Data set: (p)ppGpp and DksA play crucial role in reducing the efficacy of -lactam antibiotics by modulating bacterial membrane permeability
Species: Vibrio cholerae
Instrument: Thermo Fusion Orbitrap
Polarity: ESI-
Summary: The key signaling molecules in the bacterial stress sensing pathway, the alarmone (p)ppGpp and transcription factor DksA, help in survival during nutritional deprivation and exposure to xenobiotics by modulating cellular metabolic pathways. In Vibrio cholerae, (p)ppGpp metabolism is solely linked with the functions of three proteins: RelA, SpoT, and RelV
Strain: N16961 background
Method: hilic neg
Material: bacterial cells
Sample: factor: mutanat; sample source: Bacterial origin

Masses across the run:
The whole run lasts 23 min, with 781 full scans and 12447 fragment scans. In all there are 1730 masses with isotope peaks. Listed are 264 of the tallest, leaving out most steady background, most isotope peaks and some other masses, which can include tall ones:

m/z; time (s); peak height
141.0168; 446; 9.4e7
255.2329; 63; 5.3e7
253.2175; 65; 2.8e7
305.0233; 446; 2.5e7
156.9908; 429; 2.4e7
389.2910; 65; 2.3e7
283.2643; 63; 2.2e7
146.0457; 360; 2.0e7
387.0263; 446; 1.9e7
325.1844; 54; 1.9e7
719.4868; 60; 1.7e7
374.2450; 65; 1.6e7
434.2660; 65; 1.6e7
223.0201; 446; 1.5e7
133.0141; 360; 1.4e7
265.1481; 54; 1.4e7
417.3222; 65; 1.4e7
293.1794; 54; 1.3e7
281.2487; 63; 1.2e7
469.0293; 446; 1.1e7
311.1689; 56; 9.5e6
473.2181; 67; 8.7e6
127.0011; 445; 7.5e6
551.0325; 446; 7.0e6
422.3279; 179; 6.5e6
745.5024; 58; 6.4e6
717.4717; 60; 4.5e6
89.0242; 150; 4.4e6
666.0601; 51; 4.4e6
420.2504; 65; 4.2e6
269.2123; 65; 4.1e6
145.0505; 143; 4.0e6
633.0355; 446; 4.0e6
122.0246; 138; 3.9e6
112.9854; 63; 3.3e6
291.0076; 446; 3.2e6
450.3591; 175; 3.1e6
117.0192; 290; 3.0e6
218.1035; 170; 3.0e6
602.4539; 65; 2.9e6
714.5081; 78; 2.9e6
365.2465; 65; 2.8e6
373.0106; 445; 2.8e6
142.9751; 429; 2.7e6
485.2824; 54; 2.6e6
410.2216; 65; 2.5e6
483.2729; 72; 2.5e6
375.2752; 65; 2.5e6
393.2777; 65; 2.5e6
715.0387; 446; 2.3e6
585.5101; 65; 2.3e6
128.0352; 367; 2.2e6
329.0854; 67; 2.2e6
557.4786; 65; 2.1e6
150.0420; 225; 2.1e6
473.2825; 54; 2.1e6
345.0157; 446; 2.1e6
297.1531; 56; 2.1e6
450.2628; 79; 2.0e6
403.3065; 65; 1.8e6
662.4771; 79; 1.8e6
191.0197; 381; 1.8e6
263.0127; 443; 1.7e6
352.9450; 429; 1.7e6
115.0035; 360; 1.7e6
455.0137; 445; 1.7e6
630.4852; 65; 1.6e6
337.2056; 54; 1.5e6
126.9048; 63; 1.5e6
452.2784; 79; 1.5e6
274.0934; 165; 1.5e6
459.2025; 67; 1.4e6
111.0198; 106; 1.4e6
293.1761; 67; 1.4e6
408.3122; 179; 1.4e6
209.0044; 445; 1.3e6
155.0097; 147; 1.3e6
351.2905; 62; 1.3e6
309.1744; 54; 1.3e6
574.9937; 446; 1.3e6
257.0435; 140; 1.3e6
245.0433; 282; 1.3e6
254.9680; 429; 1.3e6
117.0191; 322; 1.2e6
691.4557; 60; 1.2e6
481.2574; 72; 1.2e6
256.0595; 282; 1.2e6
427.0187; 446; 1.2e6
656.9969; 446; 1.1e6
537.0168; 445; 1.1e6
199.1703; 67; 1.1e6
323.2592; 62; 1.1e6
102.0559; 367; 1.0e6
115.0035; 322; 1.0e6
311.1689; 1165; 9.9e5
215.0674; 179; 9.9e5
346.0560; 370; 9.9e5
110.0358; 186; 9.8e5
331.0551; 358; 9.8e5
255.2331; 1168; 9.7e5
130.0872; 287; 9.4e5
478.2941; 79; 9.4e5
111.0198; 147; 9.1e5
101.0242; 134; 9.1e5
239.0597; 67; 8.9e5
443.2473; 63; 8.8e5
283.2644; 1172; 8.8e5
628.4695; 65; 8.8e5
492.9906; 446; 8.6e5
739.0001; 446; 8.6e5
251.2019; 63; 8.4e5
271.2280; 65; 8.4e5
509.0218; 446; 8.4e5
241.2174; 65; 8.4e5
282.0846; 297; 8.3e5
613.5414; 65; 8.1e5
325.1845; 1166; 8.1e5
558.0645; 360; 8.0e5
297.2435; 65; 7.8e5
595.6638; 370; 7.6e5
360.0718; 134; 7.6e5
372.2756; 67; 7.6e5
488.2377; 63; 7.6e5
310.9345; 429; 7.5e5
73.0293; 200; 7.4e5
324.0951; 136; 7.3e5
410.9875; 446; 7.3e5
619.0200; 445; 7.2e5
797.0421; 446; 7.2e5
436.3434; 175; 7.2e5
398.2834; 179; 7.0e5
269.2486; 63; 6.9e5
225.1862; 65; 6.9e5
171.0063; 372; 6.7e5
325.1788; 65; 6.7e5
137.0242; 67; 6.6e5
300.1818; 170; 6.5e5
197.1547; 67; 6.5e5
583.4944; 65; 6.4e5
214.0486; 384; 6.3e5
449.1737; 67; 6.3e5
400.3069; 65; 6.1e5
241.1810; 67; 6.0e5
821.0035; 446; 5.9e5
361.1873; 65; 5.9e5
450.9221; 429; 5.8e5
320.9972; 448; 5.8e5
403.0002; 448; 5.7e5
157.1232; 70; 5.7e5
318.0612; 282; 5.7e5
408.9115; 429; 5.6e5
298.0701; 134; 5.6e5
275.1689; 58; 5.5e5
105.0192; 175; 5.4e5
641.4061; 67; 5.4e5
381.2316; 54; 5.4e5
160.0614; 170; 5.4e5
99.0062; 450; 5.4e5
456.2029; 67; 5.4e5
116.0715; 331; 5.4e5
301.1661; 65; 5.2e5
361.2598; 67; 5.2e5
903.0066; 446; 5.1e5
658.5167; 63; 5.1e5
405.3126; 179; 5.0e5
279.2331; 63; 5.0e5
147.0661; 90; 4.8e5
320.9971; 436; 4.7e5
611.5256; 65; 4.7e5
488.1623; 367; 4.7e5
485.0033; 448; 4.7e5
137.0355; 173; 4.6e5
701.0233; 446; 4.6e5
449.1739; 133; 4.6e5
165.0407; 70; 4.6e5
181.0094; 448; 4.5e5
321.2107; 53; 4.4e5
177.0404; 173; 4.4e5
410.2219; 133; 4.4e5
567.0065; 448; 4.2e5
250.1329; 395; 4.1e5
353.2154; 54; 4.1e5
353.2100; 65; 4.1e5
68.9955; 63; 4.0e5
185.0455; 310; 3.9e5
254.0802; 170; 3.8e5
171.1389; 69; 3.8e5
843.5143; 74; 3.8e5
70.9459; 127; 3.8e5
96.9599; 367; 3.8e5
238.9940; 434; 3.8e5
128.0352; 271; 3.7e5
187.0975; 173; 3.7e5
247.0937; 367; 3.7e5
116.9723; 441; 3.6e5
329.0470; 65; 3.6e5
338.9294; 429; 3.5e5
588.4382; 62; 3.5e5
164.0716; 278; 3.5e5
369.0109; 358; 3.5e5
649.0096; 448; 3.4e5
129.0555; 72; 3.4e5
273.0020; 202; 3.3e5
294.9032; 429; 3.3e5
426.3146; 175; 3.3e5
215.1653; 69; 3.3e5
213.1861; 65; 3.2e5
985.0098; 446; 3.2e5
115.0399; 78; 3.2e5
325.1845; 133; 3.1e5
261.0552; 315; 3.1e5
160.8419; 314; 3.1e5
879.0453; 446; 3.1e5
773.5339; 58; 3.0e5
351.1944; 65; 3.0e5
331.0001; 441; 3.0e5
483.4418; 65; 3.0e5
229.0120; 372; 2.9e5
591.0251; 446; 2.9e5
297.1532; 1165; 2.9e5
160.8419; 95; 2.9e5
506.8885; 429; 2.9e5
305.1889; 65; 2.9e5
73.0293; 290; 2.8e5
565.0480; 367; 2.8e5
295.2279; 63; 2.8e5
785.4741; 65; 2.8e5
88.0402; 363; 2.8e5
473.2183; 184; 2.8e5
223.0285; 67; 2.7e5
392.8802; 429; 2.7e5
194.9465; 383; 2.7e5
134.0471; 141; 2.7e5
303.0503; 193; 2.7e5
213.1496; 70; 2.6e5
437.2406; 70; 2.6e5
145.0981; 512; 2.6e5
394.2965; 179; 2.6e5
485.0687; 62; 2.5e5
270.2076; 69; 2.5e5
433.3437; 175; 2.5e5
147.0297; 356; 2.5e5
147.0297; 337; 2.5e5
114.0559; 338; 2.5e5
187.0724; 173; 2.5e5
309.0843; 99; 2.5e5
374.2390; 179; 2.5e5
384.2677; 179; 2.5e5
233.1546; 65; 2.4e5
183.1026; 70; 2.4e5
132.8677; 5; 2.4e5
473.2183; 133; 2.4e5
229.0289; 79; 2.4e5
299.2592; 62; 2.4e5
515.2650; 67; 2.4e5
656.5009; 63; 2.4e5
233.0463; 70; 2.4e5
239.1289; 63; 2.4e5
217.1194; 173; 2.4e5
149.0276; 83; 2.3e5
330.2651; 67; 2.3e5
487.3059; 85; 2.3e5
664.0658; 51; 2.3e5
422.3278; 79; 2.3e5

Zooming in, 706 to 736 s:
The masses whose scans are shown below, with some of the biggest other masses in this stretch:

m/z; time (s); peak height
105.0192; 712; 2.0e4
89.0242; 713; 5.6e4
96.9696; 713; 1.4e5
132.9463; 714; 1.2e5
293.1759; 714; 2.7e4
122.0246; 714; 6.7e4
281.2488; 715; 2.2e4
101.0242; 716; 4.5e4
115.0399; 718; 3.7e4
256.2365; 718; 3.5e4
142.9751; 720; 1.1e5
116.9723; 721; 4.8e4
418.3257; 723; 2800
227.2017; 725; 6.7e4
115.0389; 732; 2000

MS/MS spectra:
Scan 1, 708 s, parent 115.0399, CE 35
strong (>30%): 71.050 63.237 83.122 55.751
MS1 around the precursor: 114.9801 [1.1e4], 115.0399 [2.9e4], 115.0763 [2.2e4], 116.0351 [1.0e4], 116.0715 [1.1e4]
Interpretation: Ion formula C5H7O3-; adduct and structure open. A better scan would help confirm this. Some main peaks are unassigned, so the spectrum may be mixed. The spectrum may be mixed.

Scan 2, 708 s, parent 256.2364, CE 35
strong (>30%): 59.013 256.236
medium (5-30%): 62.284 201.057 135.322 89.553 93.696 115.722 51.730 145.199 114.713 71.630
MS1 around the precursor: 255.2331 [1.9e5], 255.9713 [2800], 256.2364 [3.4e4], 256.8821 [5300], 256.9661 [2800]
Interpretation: Ion formula C16H31O2-; adduct and structure open. What was isolated is the M+1 isotope of that ion.

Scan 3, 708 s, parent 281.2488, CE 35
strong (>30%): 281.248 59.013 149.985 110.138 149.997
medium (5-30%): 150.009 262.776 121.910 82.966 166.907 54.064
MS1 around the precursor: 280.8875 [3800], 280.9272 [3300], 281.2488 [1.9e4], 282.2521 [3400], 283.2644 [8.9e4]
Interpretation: Best ion formula, uncertain: C18H33O2-. A better scan would help confirm this. Some main peaks are unassigned, so the spectrum may be mixed.

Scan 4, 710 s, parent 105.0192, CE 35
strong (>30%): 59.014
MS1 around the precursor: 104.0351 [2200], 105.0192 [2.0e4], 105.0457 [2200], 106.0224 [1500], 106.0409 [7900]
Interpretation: Best ion formula, uncertain: C3H5O4-. Confidence 0.89.
Peak formulas, by exact mass: m/z 59.014 C2H3O2-

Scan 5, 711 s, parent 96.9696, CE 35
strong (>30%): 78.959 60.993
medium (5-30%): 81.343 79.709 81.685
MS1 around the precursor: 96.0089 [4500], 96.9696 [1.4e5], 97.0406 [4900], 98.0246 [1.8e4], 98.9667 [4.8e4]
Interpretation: CH2ClO3-; most likely CH3ClO3 as [M-H]-. No structure assigned. A better scan would help confirm this. Confidence 0.79.
Candidates, with the chance of each: chloromethanetriol, OC(O)(O)Cl as [M-H]-: 28% | Carbonic acid, O=C(O)O as [M+Cl]-: 9% | not listed: 63%
Peak formulas, by exact mass: m/z 60.993 CHO3- | m/z 78.959 CClO2-

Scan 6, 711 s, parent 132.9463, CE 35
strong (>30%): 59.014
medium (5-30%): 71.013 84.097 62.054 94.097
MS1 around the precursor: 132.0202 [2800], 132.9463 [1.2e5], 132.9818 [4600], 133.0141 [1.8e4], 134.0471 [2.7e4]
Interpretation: Unknown.

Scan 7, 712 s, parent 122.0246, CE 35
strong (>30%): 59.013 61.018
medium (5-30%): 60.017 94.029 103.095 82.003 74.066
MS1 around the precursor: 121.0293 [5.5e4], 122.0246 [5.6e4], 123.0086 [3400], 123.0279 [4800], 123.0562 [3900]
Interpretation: C6H4NO2-; most likely C6H5NO2 as [M-H]-. No structure assigned.

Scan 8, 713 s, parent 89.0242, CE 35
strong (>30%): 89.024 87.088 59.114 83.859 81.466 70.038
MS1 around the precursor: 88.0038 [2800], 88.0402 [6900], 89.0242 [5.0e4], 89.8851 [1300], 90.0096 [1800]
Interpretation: Best ion formula, uncertain: C3H5O3-. A better scan would help confirm this. Some main peaks are unassigned, so the spectrum may be mixed.

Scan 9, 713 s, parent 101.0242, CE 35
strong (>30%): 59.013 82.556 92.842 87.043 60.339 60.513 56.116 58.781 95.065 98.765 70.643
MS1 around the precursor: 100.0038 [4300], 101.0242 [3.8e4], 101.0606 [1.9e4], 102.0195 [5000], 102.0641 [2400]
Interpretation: Ion formula C4H5O3-; adduct and structure open. A better scan would help confirm this. Some main peaks are unassigned, so the spectrum may be mixed.

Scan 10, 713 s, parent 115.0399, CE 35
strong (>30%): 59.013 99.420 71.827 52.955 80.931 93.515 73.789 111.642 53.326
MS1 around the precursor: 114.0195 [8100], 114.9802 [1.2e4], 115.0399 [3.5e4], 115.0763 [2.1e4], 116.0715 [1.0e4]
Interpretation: Ion formula C5H7O3-; adduct and structure open. A better scan would help confirm this. Some main peaks are unassigned, so the spectrum may be mixed. The spectrum may be mixed.

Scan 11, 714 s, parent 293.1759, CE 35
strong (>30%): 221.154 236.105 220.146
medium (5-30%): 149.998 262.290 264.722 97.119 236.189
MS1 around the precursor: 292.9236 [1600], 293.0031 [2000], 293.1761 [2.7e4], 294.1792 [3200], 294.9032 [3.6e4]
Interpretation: Ion formula C17H25O4-; adduct and structure open. Confidence 1.00.
Peak formulas, by exact mass: m/z 220.146 C14H20O2-• | m/z 221.154 C14H21O2- | m/z 236.105 C13H16O4-•

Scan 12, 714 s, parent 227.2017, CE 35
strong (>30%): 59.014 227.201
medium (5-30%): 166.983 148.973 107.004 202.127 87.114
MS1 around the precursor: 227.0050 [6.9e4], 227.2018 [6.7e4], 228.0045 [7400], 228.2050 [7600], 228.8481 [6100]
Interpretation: C14H27O2-; most likely C14H28O2 as [M-H]-. No structure assigned. Confidence 0.94.
Candidates for C14H28O2 [M-H]-, with the chance of each: Dodecyl acetate, CCCCCCCCCCCCOC(C)=O: 11% | Myristic acid, CCCCCCCCCCCCCC(=O)O: 10% | not listed: 79%
Peak formulas, by exact mass: m/z 59.014 C2H3O2- | m/z 227.201 precursor

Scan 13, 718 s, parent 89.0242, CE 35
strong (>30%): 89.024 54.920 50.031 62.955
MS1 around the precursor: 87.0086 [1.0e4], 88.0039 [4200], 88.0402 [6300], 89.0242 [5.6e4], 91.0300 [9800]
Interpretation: Best ion formula, uncertain: C3H5O3-. A better scan would help confirm this. Some main peaks are unassigned, so the spectrum may be mixed.

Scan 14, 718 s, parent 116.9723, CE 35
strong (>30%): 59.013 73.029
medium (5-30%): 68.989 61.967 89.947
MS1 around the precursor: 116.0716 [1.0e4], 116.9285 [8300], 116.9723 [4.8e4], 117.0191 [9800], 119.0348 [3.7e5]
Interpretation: Unassigned.

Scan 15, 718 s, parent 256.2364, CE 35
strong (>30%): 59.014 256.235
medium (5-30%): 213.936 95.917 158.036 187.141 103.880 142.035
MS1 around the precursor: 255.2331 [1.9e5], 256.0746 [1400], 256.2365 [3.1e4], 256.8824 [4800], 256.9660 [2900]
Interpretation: C16H31O2-; most likely C16H32O2 as [M-H]-. No structure assigned. What was isolated is the M+1 isotope of that ion. Confidence 0.84.

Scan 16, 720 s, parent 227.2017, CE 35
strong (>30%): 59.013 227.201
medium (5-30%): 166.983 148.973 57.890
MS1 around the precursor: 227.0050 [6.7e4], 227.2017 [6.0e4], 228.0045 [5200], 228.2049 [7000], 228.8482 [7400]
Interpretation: C14H27O2-; most likely C14H28O2 as [M-H]-. No structure assigned. Confidence 0.94.
Candidates for C14H28O2 [M-H]-, with the chance of each: Dodecyl acetate, CCCCCCCCCCCCOC(C)=O: 11% | Myristic acid, CCCCCCCCCCCCCC(=O)O: 10% | not listed: 79%
Peak formulas, by exact mass: m/z 59.013 C2H3O2- | m/z 227.201 precursor

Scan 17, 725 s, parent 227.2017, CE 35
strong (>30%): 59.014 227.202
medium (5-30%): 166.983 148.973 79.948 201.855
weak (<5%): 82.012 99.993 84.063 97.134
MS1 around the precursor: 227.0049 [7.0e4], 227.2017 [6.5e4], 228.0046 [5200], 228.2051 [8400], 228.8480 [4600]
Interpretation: C14H27O2-; most likely C14H28O2 as [M-H]-. No structure assigned. Confidence 0.93.
Candidates for C14H28O2 [M-H]-, with the chance of each: Dodecyl acetate, CCCCCCCCCCCCOC(C)=O: 11% | Myristic acid, CCCCCCCCCCCCCC(=O)O: 10% | not listed: 79%
Peak formulas, by exact mass: m/z 59.014 C2H3O2- | m/z 227.202 precursor

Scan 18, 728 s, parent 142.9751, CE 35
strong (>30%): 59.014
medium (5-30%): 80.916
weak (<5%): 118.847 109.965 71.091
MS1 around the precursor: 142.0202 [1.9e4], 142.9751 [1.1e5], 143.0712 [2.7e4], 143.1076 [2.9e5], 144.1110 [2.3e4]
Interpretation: Best ion formula, uncertain: C2H4ClO5-. Another ion of the same compound would help confirm this. Confidence 0.59. The spectrum may be mixed.

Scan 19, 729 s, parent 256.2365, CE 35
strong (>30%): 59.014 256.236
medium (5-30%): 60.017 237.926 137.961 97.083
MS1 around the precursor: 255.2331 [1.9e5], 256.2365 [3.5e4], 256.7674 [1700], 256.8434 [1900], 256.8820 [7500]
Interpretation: Ion formula C16H31O2-; adduct and structure open. What was isolated is the M+1 isotope of that ion. Confidence 0.98.

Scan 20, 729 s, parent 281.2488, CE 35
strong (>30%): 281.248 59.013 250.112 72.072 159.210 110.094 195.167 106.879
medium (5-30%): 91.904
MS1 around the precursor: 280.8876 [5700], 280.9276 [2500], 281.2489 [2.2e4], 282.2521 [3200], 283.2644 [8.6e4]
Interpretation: Ion formula C18H33O2-; adduct and structure open. A better scan would help confirm this. Some main peaks are unassigned, so the spectrum may be mixed.

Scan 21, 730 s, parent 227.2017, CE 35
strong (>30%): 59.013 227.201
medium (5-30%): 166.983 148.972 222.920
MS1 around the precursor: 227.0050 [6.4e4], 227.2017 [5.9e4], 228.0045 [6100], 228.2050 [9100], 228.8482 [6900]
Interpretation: C14H27O2-; most likely C14H28O2 as [M-H]-. No structure assigned. Confidence 0.94.
Candidates for C14H28O2 [M-H]-, with the chance of each: Dodecyl acetate, CCCCCCCCCCCCOC(C)=O: 11% | Myristic acid, CCCCCCCCCCCCCC(=O)O: 10% | not listed: 79%
Peak formulas, by exact mass: m/z 59.013 C2H3O2- | m/z 227.201 precursor

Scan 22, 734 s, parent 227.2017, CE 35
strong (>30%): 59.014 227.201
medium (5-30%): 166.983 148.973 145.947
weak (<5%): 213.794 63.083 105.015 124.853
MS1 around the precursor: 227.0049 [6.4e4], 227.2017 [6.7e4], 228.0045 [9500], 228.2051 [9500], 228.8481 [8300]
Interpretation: C14H27O2-; most likely C14H28O2 as [M-H]-. No structure assigned. Confidence 0.93.
Candidates for C14H28O2 [M-H]-, with the chance of each: Dodecyl acetate, CCCCCCCCCCCCOC(C)=O: 11% | Myristic acid, CCCCCCCCCCCCCC(=O)O: 10% | not listed: 79%
Peak formulas, by exact mass: m/z 59.014 C2H3O2- | m/z 227.201 precursor

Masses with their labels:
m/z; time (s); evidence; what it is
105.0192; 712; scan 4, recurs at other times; tentatively C3H5O4- (perhaps background, or a peak's tail)
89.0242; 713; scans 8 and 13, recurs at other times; tentatively C3H5O3- (the spectrum may be mixed) (perhaps background, or a peak's tail)
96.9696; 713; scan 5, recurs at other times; probably CH3ClO3 [M-H]- (perhaps background, or a peak's tail)
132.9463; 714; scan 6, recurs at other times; unassigned (perhaps background, or a peak's tail)
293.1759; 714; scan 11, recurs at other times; C17H25O4- (perhaps background, or a peak's tail)
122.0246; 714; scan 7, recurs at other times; probably C6H5NO2 [M-H]- (perhaps background, or a peak's tail)
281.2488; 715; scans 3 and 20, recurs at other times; tentatively C18H33O2- (the spectrum may be mixed) (perhaps background, or a peak's tail)
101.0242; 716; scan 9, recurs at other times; probably C4H5O3- (the spectrum may be mixed) (perhaps background, or a peak's tail)
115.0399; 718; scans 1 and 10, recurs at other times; probably C5H7O3- (the spectrum may be mixed) (perhaps background, or a peak's tail)
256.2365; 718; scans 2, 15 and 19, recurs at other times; perhaps an isotope peak of C16H31O2- (perhaps background, or a peak's tail)
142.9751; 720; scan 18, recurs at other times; tentatively C2H4ClO5- (the spectrum may be mixed) (perhaps background, or a peak's tail)
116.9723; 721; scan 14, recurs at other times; unassigned (perhaps background, or a peak's tail)
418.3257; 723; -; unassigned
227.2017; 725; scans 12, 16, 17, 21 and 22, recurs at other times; probably C14H28O2 [M-H]- (perhaps background, or a peak's tail)
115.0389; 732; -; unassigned